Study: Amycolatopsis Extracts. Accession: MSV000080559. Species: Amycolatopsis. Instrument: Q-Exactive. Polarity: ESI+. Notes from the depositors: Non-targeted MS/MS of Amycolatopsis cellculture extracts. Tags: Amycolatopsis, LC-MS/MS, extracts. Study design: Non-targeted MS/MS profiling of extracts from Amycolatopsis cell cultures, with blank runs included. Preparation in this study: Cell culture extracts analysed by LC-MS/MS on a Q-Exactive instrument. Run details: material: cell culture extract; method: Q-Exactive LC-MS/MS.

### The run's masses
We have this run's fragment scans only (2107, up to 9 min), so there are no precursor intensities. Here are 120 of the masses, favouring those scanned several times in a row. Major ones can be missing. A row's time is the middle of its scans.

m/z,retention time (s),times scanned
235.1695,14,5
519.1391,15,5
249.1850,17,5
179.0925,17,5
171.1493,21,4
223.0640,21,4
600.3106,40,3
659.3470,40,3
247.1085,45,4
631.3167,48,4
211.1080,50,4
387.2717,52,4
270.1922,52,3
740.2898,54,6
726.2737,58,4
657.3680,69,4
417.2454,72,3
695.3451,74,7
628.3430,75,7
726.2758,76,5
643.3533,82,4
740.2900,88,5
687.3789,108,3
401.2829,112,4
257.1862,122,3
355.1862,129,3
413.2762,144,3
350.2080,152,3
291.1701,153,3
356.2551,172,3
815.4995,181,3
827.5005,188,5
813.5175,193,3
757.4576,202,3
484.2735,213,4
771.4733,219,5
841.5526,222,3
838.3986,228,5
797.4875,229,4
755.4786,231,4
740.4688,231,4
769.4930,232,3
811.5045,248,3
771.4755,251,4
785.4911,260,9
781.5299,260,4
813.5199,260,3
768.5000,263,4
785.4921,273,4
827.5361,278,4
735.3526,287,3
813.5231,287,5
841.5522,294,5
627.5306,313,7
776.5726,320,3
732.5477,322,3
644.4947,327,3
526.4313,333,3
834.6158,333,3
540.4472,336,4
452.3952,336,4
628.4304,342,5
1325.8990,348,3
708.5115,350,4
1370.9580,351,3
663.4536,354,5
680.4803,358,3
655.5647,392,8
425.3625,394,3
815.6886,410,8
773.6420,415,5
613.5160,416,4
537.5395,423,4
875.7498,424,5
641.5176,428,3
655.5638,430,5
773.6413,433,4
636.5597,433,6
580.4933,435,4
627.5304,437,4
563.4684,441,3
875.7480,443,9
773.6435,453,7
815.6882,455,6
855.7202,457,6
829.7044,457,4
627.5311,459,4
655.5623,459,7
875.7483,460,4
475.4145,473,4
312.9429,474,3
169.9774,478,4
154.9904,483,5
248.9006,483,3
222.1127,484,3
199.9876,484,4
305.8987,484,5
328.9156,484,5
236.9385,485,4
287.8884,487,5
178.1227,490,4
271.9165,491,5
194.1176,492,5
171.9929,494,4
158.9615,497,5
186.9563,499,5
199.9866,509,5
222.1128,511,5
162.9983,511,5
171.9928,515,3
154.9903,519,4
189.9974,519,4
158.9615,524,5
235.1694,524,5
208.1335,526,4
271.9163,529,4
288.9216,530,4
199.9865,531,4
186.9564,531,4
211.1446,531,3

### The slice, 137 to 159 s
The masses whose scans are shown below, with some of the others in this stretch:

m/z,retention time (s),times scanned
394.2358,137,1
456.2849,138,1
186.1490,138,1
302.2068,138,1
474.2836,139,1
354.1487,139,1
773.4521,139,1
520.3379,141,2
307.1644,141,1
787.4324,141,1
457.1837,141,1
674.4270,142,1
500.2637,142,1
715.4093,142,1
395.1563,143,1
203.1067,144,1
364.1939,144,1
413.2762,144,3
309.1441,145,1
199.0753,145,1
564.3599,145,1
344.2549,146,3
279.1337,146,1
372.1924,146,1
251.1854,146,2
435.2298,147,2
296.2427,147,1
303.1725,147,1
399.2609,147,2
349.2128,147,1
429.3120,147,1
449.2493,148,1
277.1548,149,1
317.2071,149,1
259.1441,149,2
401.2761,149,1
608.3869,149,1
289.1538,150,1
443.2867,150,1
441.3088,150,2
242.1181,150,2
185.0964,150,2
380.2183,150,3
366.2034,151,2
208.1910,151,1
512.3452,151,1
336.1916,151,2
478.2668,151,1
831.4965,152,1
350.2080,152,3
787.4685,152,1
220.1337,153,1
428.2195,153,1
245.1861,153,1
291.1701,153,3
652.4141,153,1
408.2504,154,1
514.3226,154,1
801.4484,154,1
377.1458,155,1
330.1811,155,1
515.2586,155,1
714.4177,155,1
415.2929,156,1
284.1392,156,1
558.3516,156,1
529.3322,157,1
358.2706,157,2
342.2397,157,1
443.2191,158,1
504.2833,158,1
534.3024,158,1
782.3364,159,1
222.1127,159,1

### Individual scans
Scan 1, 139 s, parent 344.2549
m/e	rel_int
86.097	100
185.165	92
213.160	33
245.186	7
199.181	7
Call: Tentatively Val-Leu-Ile, CCC(C)C(NC(=O)C(CC(C)C)NC(=O)C(N)C(C)C)C(=O)O or a related isomer (C17H33N3O4, [M+H]+). Estimated probability 0.51. Likely class: Polypeptides.
Peak formulas, by exact mass:
  245.186 C12H25N2O3+
  213.160 C11H21N2O2+
  199.181 C11H23N2O+
  185.165 C10H21N2O+
  86.097 C5H12N+

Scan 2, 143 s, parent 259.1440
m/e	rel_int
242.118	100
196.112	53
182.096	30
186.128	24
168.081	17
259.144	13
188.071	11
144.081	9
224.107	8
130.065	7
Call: Tentatively CCCC1NC(C(=O)O)Cc2c1[nH]c1ccccc21 (C15H18N2O2, [M+H]+). Estimated probability 0.53.
Structure candidates for C15H18N2O2 [M+H]+, most likely first:
  0.53 CCCC1NC(C(=O)O)Cc2c1[nH]c1ccccc21
  0.06 CCC1(C)NC(C(=O)O)Cc2c1[nH]c1ccccc21
  0.03 CC(C)C1NC(C(=O)O)Cc2c1[nH]c1ccccc21
  0.38 something else
Peak formulas, by exact mass:
  259.144 precursor
  242.118 C15H16NO2+
  224.107 C15H14NO+
  196.112 C14H14N+
  188.071 C11H10NO2+
  186.128 C13H16N+
  182.096 C13H12N+
  168.081 C12H10N+
  144.081 C10H10N+
  130.065 C9H8N+

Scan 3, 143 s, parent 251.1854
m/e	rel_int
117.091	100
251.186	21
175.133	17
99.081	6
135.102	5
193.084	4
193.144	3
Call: Likely formula C12H26O5 ([M+H]+, ion C12H27O5+). Estimated probability 1.00.
Structure candidates for C12H26O5 [M+H]+, most likely first:
  0.29 CC(O)COCC(C)OC(C)COCC(C)O
  0.18 Tetrapropylene glycol, CC(O)COC(C)COC(C)COC(C)CO
  0.17 CC(O)COC(C)COCC(C)OCC(C)O
  0.09 1-[2-[2-(2-hydroxypropoxy)propoxy]propoxy]propan-2-ol, CC(O)COCC(C)OCC(C)OCC(C)O
  0.09 3-[3-[3-(3-hydroxypropoxy)propoxy]propoxy]propan-1-ol, OCCCOCCCOCCCOCCCO
  0.18 something else
Peak formulas, by exact mass:
  251.186 precursor
  175.133 C9H19O3+
  135.102 C6H15O3+
  117.091 C6H13O2+
  99.081 C6H11O+

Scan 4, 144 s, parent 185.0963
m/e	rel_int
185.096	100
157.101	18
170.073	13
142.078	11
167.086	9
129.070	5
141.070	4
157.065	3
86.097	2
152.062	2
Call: Losses from the precursor: H2O to 167.086, CO to 157.101, C2H4 to 157.065. Fragments with one fitting formula: 157.101 C12H13+, 141.070 C11H9+, 129.070 C10H9+.

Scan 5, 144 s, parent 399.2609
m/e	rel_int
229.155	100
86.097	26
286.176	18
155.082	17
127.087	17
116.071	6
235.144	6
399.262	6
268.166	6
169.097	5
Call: Level 3: related to the [M+H]+ ion of diprotin A, CCC(C)C(N)C(=O)N1CCCC1C(=O)NC(C(=O)O)C(C)CC, with +C2H3NO (+57.0215 Da). Likely C19H34N4O5, observed as [M+H]+. The link is tentative.
Peak formulas, by exact mass:
  399.262 precursor
  286.176 C13H24N3O4+
  268.166 C13H22N3O3+
  229.155 C11H21N2O3+
  155.082 C7H11N2O2+
  127.087 C6H11N2O+
  116.071 C5H10NO2+
  86.097 C5H12N+

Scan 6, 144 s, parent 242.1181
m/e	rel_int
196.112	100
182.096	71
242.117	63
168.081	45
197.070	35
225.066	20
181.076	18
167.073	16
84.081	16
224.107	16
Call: Appears at about the same time as scan 2, and together they fit one molecule, C15H18N2O2, as [M+H]+ there and [M+H-NH3]+ here. So this ion is probably C15H16NO2+.
Peak formulas, by exact mass:
  242.117 precursor
  224.107 C15H14NO+
  196.112 C14H14N+
  182.096 C13H12N+
  168.081 C12H10N+
  167.073 C12H9N+•
  84.081 C5H10N+

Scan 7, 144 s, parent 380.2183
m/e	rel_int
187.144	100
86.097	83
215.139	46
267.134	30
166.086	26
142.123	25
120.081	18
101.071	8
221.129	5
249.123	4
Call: Tentatively Ile-Thr-Phe, CCC(C)C(N)C(=O)NC(C(=O)NC(Cc1ccccc1)C(=O)O)C(C)O or a related isomer (C19H29N3O5, [M+H]+). Estimated probability 0.56. Likely class: Polypeptides.
Peak formulas, by exact mass:
  267.134 C13H19N2O4+
  249.123 C13H17N2O3+
  221.129 C12H17N2O2+
  215.139 C10H19N2O3+
  187.144 C9H19N2O2+
  166.086 C9H12NO2+
  142.123 C8H16NO+
  120.081 C8H10N+
  101.071 C4H9N2O+
  86.097 C5H12N+

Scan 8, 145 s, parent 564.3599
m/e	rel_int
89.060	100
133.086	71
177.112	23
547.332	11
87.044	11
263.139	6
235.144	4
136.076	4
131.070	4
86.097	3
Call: Tentative: dodecaethylene glycol (C24H50O13, [M+NH4]+), OCCOCCOCCOCCOCCOCCOCCOCCOCCOCCOCCOCCO, or a close isomer.
Peak formulas, by exact mass:
  547.332 C24H51O13+
  177.112 C8H17O4+
  133.086 C6H13O3+
  131.070 C6H11O3+
  89.060 C4H9O2+
  87.044 C4H7O2+

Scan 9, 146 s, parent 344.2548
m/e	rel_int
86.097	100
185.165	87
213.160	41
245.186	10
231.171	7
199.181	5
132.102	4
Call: Tentatively Val-Leu-Ile, CCC(C)C(NC(=O)C(CC(C)C)NC(=O)C(N)C(C)C)C(=O)O or a related isomer (C17H33N3O4, [M+H]+). Estimated probability 0.51. Likely class: Polypeptides.
Peak formulas, by exact mass:
  245.186 C12H25N2O3+
  231.171 C11H23N2O3+
  213.160 C11H21N2O2+
  199.181 C11H23N2O+
  185.165 C10H21N2O+
  86.097 C5H12N+

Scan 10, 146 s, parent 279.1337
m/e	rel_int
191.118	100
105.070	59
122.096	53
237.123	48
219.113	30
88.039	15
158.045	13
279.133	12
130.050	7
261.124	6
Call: Likely formula C14H18N2O4 ([M+H]+, ion C14H19N2O4+). Estimated probability 0.98. Likely class: Carboxylic acids and derivatives.
Structure candidates for C14H18N2O4 [M+H]+, most likely first:
  0.08 CC(=O)NC(CC(=O)NCCc1ccccc1)C(=O)O (in silico)
  0.05 CC(=O)NC(CC(=O)O)C(=O)NCCc1ccccc1 (in silico)
  0.87 something else
Peak formulas, by exact mass:
  279.133 precursor
  261.124 C14H17N2O3+
  237.123 C12H17N2O3+
  219.113 C12H15N2O2+
  191.118 C11H15N2O+
  158.045 C6H8NO4+
  130.050 C5H8NO3+
  122.096 C8H12N+
  105.070 C8H9+
  88.039 C3H6NO2+

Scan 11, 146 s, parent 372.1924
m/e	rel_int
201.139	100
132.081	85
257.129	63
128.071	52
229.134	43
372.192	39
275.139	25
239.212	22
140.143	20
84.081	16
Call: Likely formula C20H25N3O4 ([M+H]+, ion C20H26N3O4+). Estimated probability 0.94. Likely class: Carboxylic acids and derivatives.
Peak formulas, by exact mass:
  372.192 precursor
  275.139 C15H19N2O3+
  257.129 C15H17N2O2+
  229.134 C14H17N2O+
  201.139 C13H17N2+
  140.143 C9H18N+
  132.081 C9H10N+
  128.071 C6H10NO2+
  84.081 C5H10N+

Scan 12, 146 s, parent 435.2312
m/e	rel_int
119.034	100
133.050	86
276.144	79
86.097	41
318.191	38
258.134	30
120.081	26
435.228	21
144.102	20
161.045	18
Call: Fragments with one fitting formula: 120.081 C8H10N+, 86.097 C5H12N+.

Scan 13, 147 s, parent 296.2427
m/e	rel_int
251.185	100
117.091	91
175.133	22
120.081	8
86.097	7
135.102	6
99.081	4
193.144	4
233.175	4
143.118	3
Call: Tentatively CCOCC(C)OCC(C)OCC(C)OCC(C)O (C14H30O5, [M+NH4]+). Estimated probability 0.62. Likely class: Organooxygen compounds.
Structure candidates for C14H30O5 [M+NH4]+, most likely first:
  0.62 CCOCC(C)OCC(C)OCC(C)OCC(C)O
  0.06 2-[2-[2-(2-ethoxypropoxy)propoxy]propoxy]propan-1-ol, CCOC(C)COC(C)COC(C)COC(C)CO
  0.32 something else
Peak formulas, by exact mass:
  251.185 C12H27O5+
  135.102 C6H15O3+
  117.091 C6H13O2+
  99.081 C6H11O+

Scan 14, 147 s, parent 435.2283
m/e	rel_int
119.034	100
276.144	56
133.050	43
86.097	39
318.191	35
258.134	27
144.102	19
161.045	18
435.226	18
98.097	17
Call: Fragments with one fitting formula: 98.097 C6H12N+, 86.097 C5H12N+.

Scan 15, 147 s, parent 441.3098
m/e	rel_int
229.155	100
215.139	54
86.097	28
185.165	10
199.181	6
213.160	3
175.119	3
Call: Likely formula C22H40N4O5 ([M+H]+, ion C22H41N4O5+). Estimated probability 0.96.
Peak formulas, by exact mass:
  229.155 C11H21N2O3+
  215.139 C10H19N2O3+
  199.181 C11H23N2O+
  185.165 C10H21N2O+
  86.097 C5H12N+

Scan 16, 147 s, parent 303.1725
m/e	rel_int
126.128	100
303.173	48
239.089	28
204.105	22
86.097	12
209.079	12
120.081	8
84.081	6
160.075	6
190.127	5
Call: Likely formula C14H26N2O3S ([M+H]+, ion C14H27N2O3S+). Estimated probability 0.82.
Peak formulas, by exact mass:
  303.173 precursor
  204.105 C9H18NO2S+
  190.127 C9H20NOS+
  126.128 C8H16N+
  120.081 C8H10N+
  86.097 C5H12N+
  84.081 C5H10N+

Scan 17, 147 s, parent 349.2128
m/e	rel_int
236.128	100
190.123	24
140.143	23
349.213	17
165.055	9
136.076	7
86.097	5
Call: Likely formula C19H28N2O4 ([M+H]+, ion C19H29N2O4+). Estimated probability 0.73. Likely class: Carboxylic acids and derivatives.
Peak formulas, by exact mass:
  349.213 precursor
  236.128 C13H18NO3+
  190.123 C12H16NO+
  165.055 C9H9O3+
  140.143 C9H18N+
  136.076 C8H10NO+
  86.097 C5H12N+

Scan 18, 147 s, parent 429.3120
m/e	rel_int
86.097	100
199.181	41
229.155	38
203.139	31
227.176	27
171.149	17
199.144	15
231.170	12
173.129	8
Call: Ranked ion formulas (unconfirmed): C26H41N2O3+, score 0.76. The first would be C26H40N2O3 as [M+H]+. Assuming C26H41N2O3+: assigned product ions: 231.170 C11H23N2O3+, 229.155 C11H21N2O3+, 227.176 C12H23N2O2+, 203.139 C9H19N2O3+, 199.181 C11H23N2O+, 199.144 C10H19N2O2+, 173.129 C8H17N2O2+, 171.149 C9H19N2O+, 86.097 C5H12N+.

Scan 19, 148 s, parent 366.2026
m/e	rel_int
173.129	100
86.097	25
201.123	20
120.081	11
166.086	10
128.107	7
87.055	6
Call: Tentatively Ser-Leu-Phe, CC(C)CC(NC(=O)C(N)CO)C(=O)NC(Cc1ccccc1)C(=O)O or a related isomer (C18H27N3O5, [M+H]+). Estimated probability 0.53.
Structure candidates for C18H27N3O5 [M+H]+, most likely first:
  0.26 Ser-Leu-Phe, CC(C)CC(NC(=O)C(N)CO)C(=O)NC(Cc1ccccc1)C(=O)O
  0.07 Ser-Ile-Phe, CCC(C)C(NC(=O)C(N)CO)C(=O)NC(Cc1ccccc1)C(=O)O
  0.67 something else
Peak formulas, by exact mass:
  201.123 C9H17N2O3+
  173.129 C8H17N2O2+
  166.086 C9H12NO2+
  128.107 C7H14NO+
  120.081 C8H10N+
  87.055 C3H7N2O+
  86.097 C5H12N+

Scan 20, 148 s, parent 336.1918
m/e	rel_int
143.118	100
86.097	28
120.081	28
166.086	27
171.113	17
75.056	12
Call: Likely formula C17H25N3O4 ([M+H]+, ion C17H26N3O4+). Estimated probability 1.00.
Structure candidates for C17H25N3O4 [M+H]+, most likely first:
  0.20 Gly-Leu-Phe, CC(C)CC(NC(=O)CN)C(=O)NC(Cc1ccccc1)C(=O)O
  0.05 Leu-Gly-Phe, CC(C)CC(N)C(=O)NCC(=O)NC(Cc1ccccc1)C(=O)O
  0.04 Val-Ala-Phe, CC(NC(=O)C(N)C(C)C)C(=O)NC(Cc1ccccc1)C(=O)O
  0.71 something else
Peak formulas, by exact mass:
  171.113 C8H15N2O2+
  166.086 C9H12NO2+
  143.118 C7H15N2O+
  120.081 C8H10N+
  86.097 C5H12N+
  75.056 C2H7N2O+

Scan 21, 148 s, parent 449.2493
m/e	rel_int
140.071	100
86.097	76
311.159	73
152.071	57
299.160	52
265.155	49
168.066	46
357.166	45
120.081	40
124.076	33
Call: Fragments with one fitting formula: 120.081 C8H10N+, 86.097 C5H12N+.

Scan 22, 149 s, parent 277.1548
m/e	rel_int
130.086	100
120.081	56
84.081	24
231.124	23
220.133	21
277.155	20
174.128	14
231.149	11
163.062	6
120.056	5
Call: Likely formula C15H20N2O3 ([M+H]+, ion C15H21N2O3+). Estimated probability 0.71.
Structure candidates for C15H20N2O3 [M+H]+, most likely first:
  0.06 NC(Cc1ccccc1)C(=O)N1CCCCC1C(=O)O
  0.05 CC1(C(=O)O)CCCN1C(=O)C(N)Cc1ccccc1
  0.04 CC(C(=O)O)N1C(=O)C(Cc2ccccc2)NC1(C)C
  0.85 something else
Peak formulas, by exact mass:
  277.155 precursor
  231.149 C14H19N2O+
  231.124 C14H17NO2+•
  220.133 C13H18NO2+
  174.128 C12H16N+
  130.086 C6H12NO2+
  120.081 C8H10N+
  84.081 C5H10N+

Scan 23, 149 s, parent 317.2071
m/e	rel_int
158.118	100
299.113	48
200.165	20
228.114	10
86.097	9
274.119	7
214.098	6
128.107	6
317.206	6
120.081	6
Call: Tentative composition C15H29N2O5+. Estimated probability 0.63. Likely class: Carboxylic acids and derivatives.
Peak formulas, by exact mass:
  317.206 precursor
  200.165 C11H22NO2+
  158.118 C8H16NO2+
  128.107 C7H14NO+
  120.081 C8H10N+
  86.097 C5H12N+

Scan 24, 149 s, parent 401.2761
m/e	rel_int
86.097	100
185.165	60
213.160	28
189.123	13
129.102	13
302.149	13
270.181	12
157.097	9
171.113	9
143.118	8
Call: Likely formula C19H36N4O5 ([M+H]+, ion C19H37N4O5+). Estimated probability 0.98.
Peak formulas, by exact mass:
  270.181 C13H24N3O3+
  213.160 C11H21N2O2+
  189.123 C8H17N2O3+
  185.165 C10H21N2O+
  171.113 C8H15N2O2+
  157.097 C7H13N2O2+
  143.118 C7H15N2O+
  129.102 C6H13N2O+
  86.097 C5H12N+

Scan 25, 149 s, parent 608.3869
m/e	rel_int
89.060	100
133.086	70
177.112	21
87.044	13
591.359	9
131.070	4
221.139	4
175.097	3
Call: Level 3: C26H54O14 | [M+NH4]+ | HO-PEG13-OH or isomer | OCCOCCOCCOCCOCCOCCOCCOCCOCCOCCOCCOCCOCCO.
Peak formulas, by exact mass:
  221.139 C10H21O5+
  177.112 C8H17O4+
  133.086 C6H13O3+
  89.060 C4H9O2+
  87.044 C4H7O2+

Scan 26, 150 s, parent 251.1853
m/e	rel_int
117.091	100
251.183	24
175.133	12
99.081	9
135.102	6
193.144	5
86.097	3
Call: Composition C12H27O5+; not identified further. Estimated probability 1.00. Likely class: Organooxygen compounds.
Peak formulas, by exact mass:
  251.183 precursor
  193.144 C9H21O4+
  175.133 C9H19O3+
  135.102 C6H15O3+
  117.091 C6H13O2+
  99.081 C6H11O+

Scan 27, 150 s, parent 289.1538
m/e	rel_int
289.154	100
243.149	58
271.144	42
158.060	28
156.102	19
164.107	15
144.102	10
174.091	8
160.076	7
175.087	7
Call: Likely formula C16H20N2O3 ([M+H]+, ion C16H21N2O3+). Estimated probability 0.92.
Peak formulas, by exact mass:
  289.154 precursor
  271.144 C16H19N2O2+
  243.149 C15H19N2O+
  175.087 C10H11N2O+
  174.091 C11H12NO+
  164.107 C10H14NO+
  160.076 C10H10NO+
  158.060 C10H8NO+
  156.102 C8H14NO2+
  144.102 C7H14NO2+

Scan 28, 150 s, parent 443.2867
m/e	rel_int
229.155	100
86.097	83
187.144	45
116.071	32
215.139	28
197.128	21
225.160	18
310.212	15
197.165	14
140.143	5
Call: Likely formula C21H38N4O6 ([M+H]+, ion C21H39N4O6+). Estimated probability 0.95.
Peak formulas, by exact mass:
  310.212 C16H28N3O3+
  229.155 C11H21N2O3+
  225.160 C12H21N2O2+
  215.139 C10H19N2O3+
  197.165 C11H21N2O+
  197.128 C10H17N2O2+
  187.144 C9H19N2O2+
  140.143 C9H18N+
  116.071 C5H10NO2+
  86.097 C5H12N+

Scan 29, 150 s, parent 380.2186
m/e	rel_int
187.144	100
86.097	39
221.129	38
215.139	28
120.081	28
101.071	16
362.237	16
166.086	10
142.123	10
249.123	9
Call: Likely formula C19H29N3O5 ([M+H]+, ion C19H30N3O5+). Estimated probability 0.96. Likely class: Polypeptides.
Structure candidates for C19H29N3O5 [M+H]+, most likely first:
  0.16 Thr-Phe-Ile, CCC(C)C(NC(=O)C(Cc1ccccc1)NC(=O)C(N)C(C)O)C(=O)O
  0.05 Thr-Phe-Leu, CC(C)CC(NC(=O)C(Cc1ccccc1)NC(=O)C(N)C(C)O)C(=O)O
  0.79 something else
Peak formulas, by exact mass:
  249.123 C13H17N2O3+
  221.129 C12H17N2O2+
  215.139 C10H19N2O3+
  187.144 C9H19N2O2+
  166.086 C9H12NO2+
  142.123 C8H16NO+
  120.081 C8H10N+
  101.071 C4H9N2O+
  86.097 C5H12N+

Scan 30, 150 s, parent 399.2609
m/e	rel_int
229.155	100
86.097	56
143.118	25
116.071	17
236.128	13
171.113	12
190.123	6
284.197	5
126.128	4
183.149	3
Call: Tentatively Ile-Gly-Leu-Pro, CCC(C)C(N)C(=O)NCC(=O)NC(CC(C)C)C(=O)N1CCCC1C(=O)O or a related isomer (C19H34N4O5, [M+H]+). Estimated probability 0.51.
Peak formulas, by exact mass:
  284.197 C14H26N3O3+
  236.128 C13H18NO3+
  229.155 C11H21N2O3+
  190.123 C12H16NO+
  171.113 C8H15N2O2+
  143.118 C7H15N2O+
  116.071 C5H10NO2+
  86.097 C5H12N+

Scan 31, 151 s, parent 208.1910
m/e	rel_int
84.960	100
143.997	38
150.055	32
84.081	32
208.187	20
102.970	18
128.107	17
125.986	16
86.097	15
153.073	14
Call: Tentative composition C10H26NO3+. This spectrum alone may not be enough to confirm it. Much of the strong signal is not assigned to this ion.

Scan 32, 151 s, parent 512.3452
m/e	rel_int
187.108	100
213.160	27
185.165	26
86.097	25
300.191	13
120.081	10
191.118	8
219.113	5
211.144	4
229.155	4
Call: Likely formula C25H45N5O6 ([M+H]+, ion C25H46N5O6+). Estimated probability 0.97. Likely class: Polypeptides.
Peak formulas, by exact mass:
  300.191 C14H26N3O4+
  219.113 C12H15N2O2+
  213.160 C11H21N2O2+
  191.118 C11H15N2O+
  187.108 C8H15N2O3+
  185.165 C10H21N2O+
  120.081 C8H10N+
  86.097 C5H12N+

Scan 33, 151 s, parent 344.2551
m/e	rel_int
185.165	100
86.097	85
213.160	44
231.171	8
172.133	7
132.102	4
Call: Tentatively Val-Leu-Ile, CCC(C)C(NC(=O)C(CC(C)C)NC(=O)C(N)C(C)C)C(=O)O or a related isomer (C17H33N3O4, [M+H]+). Estimated probability 0.51. Likely class: Polypeptides.
Peak formulas, by exact mass:
  231.171 C11H23N2O3+
  213.160 C11H21N2O2+
  185.165 C10H21N2O+
  172.133 C9H18NO2+
  86.097 C5H12N+

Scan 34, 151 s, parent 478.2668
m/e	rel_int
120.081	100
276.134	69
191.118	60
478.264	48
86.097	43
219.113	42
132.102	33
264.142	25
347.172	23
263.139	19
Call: Likely formula C23H35N5O6 ([M+H]+, ion C23H36N5O6+). Estimated probability 0.99. Likely class: Polypeptides.
Structure candidates for C23H35N5O6 [M+H]+, most likely first:
  0.11 CC(C)CC(NC(=O)C(C)NC(=O)CNC(=O)C(Cc1ccccc1)NC(=O)C(C)N)C(=O)O (in silico)
  0.08 CCC(C)C(NC(=O)C(C)NC(=O)CNC(=O)C(Cc1ccccc1)NC(=O)C(C)N)C(=O)O (in silico)
  0.81 something else
Peak formulas, by exact mass:
  478.264 precursor
  347.172 C17H23N4O4+
  276.134 C14H18N3O3+
  263.139 C14H19N2O3+
  219.113 C12H15N2O2+
  191.118 C11H15N2O+
  132.102 C6H14NO2+
  120.081 C8H10N+
  86.097 C5H12N+

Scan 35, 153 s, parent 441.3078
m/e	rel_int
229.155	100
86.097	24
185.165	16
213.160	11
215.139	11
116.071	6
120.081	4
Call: Likely formula C22H40N4O5 ([M+H]+, ion C22H41N4O5+). Estimated probability 0.95.
Peak formulas, by exact mass:
  229.155 C11H21N2O3+
  215.139 C10H19N2O3+
  213.160 C11H21N2O2+
  185.165 C10H21N2O+
  116.071 C5H10NO2+
  86.097 C5H12N+

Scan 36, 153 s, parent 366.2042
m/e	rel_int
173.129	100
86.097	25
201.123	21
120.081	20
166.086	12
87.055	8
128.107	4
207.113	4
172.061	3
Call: Tentatively Ser-Leu-Phe, CC(C)CC(NC(=O)C(N)CO)C(=O)NC(Cc1ccccc1)C(=O)O or a related isomer (C18H27N3O5, [M+H]+). Estimated probability 0.53. Likely class: Polypeptides.
Structure candidates for C18H27N3O5 [M+H]+, most likely first:
  0.26 Ser-Leu-Phe, CC(C)CC(NC(=O)C(N)CO)C(=O)NC(Cc1ccccc1)C(=O)O
  0.07 Ser-Ile-Phe, CCC(C)C(NC(=O)C(N)CO)C(=O)NC(Cc1ccccc1)C(=O)O
  0.67 something else
Peak formulas, by exact mass:
  201.123 C9H17N2O3+
  173.129 C8H17N2O2+
  166.086 C9H12NO2+
  120.081 C8H10N+
  87.055 C3H7N2O+
  86.097 C5H12N+

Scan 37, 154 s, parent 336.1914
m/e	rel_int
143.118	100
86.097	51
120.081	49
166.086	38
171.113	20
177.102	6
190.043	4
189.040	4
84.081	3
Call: Likely formula C17H25N3O4 ([M+H]+, ion C17H26N3O4+). Estimated probability 0.99.
Structure candidates for C17H25N3O4 [M+H]+, most likely first:
  0.20 Gly-Leu-Phe, CC(C)CC(NC(=O)CN)C(=O)NC(Cc1ccccc1)C(=O)O
  0.05 Leu-Gly-Phe, CC(C)CC(N)C(=O)NCC(=O)NC(Cc1ccccc1)C(=O)O
  0.04 Val-Ala-Phe, CC(NC(=O)C(N)C(C)C)C(=O)NC(Cc1ccccc1)C(=O)O
  0.71 something else
Peak formulas, by exact mass:
  177.102 C10H13N2O+
  171.113 C8H15N2O2+
  166.086 C9H12NO2+
  143.118 C7H15N2O+
  120.081 C8H10N+
  86.097 C5H12N+

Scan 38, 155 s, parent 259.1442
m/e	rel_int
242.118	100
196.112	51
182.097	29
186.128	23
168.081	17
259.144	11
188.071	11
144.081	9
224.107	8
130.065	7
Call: Composition C15H19N2O2+; not identified further. Estimated probability 1.00.
Peak formulas, by exact mass:
  259.144 precursor
  242.118 C15H16NO2+
  224.107 C15H14NO+
  196.112 C14H14N+
  188.071 C11H10NO2+
  186.128 C13H16N+
  182.097 C13H12N+
  168.081 C12H10N+
  144.081 C10H10N+
  130.065 C9H8N+

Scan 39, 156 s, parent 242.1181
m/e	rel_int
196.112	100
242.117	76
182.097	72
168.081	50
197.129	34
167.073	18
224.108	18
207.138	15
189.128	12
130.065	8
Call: This mass peaks at the same time as that of scan 2, and the two masses fit one molecule, C15H18N2O2, as [M+H]+ there and [M+H-NH3]+ here. So this ion is probably C15H16NO2+.
Peak formulas, by exact mass:
  242.117 precursor
  224.108 C15H14NO+
  196.112 C14H14N+
  182.097 C13H12N+
  168.081 C12H10N+
  167.073 C12H9N+•
  130.065 C9H8N+

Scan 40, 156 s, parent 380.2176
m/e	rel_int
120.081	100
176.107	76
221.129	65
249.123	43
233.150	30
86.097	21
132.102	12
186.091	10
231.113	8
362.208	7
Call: Tentatively Phe-Leu-Thr, CC(C)CC(NC(=O)C(N)Cc1ccccc1)C(=O)NC(C(=O)O)C(C)O or a related isomer (C19H29N3O5, [M+H]+). Estimated probability 0.52.
Peak formulas, by exact mass:
  362.208 C19H28N3O4+
  249.123 C13H17N2O3+
  233.150 C10H21N2O4+
  231.113 C13H15N2O2+
  221.129 C12H17N2O2+
  186.091 C12H12NO+
  176.107 C11H14NO+
  132.102 C6H14NO2+
  120.081 C8H10N+
  86.097 C5H12N+

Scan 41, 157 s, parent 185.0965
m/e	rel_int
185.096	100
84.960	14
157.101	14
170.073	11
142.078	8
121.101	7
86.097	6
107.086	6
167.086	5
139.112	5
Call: Losses from the precursor: H2O to 167.086, CO to 157.101. Fragments with one fitting formula: 157.101 C12H13+, 121.101 C9H13+, 107.086 C8H11+.

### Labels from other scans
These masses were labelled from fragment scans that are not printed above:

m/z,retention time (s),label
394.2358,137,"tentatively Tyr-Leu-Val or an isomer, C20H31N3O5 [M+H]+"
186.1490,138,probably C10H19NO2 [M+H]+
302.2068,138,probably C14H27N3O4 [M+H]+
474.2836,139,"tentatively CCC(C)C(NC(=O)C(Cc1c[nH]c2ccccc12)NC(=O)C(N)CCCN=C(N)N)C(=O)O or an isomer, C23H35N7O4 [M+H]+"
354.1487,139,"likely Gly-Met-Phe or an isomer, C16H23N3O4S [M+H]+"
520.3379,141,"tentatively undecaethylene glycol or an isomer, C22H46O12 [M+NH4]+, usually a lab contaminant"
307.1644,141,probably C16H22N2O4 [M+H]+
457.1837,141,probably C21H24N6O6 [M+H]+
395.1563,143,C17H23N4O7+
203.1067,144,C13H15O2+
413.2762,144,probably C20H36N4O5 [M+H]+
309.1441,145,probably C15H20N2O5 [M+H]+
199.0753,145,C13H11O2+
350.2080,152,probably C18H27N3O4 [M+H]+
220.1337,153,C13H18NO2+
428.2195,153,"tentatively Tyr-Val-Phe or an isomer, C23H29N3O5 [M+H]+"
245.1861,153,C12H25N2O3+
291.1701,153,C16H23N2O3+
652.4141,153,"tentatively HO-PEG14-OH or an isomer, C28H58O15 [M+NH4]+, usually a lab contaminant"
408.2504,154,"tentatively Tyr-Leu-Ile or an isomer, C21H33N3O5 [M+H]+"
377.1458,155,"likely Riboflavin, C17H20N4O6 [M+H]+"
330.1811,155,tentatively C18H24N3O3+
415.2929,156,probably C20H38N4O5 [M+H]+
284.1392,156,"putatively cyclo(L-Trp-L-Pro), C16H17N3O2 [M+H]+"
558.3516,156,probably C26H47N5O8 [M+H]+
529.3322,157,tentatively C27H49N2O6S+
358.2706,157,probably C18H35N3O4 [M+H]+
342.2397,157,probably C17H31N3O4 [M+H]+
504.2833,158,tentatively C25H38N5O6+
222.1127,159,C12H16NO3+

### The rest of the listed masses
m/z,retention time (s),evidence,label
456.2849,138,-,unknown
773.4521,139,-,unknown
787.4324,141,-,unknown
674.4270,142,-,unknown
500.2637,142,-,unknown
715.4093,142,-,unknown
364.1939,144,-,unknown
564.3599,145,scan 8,"tentatively dodecaethylene glycol or an isomer, C24H50O13 [M+NH4]+, usually a lab contaminant"
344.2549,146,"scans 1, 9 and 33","tentatively Val-Leu-Ile or an isomer, C17H33N3O4 [M+H]+"
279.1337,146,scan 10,probably C14H18N2O4 [M+H]+
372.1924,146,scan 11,probably C20H25N3O4 [M+H]+
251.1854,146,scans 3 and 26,probably C12H26O5 [M+H]+
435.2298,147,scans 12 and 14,unknown
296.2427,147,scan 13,"tentatively CCOCC(C)OCC(C)OCC(C)OCC(C)O, C14H30O5 [M+NH4]+, usually a lab contaminant"
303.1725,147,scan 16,probably C14H26N2O3S [M+H]+
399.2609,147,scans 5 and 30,"tentatively Ile-Gly-Leu-Pro or an isomer, C19H34N4O5 [M+H]+"
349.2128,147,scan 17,probably C19H28N2O4 [M+H]+
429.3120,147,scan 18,unknown
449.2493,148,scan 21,unknown
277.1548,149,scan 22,probably C15H20N2O3 [M+H]+
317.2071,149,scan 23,tentatively C15H29N2O5+
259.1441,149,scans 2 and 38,"tentatively CCCC1NC(C(=O)O)Cc2c1[nH]c1ccccc21, C15H18N2O2 [M+H]+"
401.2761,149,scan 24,probably C19H36N4O5 [M+H]+
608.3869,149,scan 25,"tentatively HO-PEG13-OH or an isomer, C26H54O14 [M+NH4]+, usually a lab contaminant"
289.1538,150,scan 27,probably C16H20N2O3 [M+H]+
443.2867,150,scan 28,probably C21H38N4O6 [M+H]+
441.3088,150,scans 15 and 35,probably C22H40N4O5 [M+H]+
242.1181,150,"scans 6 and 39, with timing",probably [M+H-NH3]+ of the molecule that gives 259.1441 (tentatively CCCC1NC(C(=O)O)Cc2c1[nH]c1ccccc21)
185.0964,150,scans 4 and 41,unknown
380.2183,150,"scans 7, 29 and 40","tentatively Ile-Thr-Phe or an isomer, C19H29N3O5 [M+H]+"
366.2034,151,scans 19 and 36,"tentatively Ser-Leu-Phe or an isomer, C18H27N3O5 [M+H]+"
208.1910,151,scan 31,tentatively C10H26NO3+ (the spectrum may be mixed)
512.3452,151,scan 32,probably C25H45N5O6 [M+H]+
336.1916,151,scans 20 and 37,probably C17H25N3O4 [M+H]+
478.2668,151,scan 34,probably C23H35N5O6 [M+H]+
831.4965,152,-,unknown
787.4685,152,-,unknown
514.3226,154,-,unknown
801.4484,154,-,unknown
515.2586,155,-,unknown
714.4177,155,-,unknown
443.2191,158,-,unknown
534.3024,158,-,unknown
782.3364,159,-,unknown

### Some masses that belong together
- At 149 s, 2 masses probably come from one molecule, tentatively CCCC1NC(C(=O)O)Cc2c1[nH]c1ccccc21 (C15H18N2O2): 259.1441 [M+H]+ and 242.1181 [M+H-NH3]+.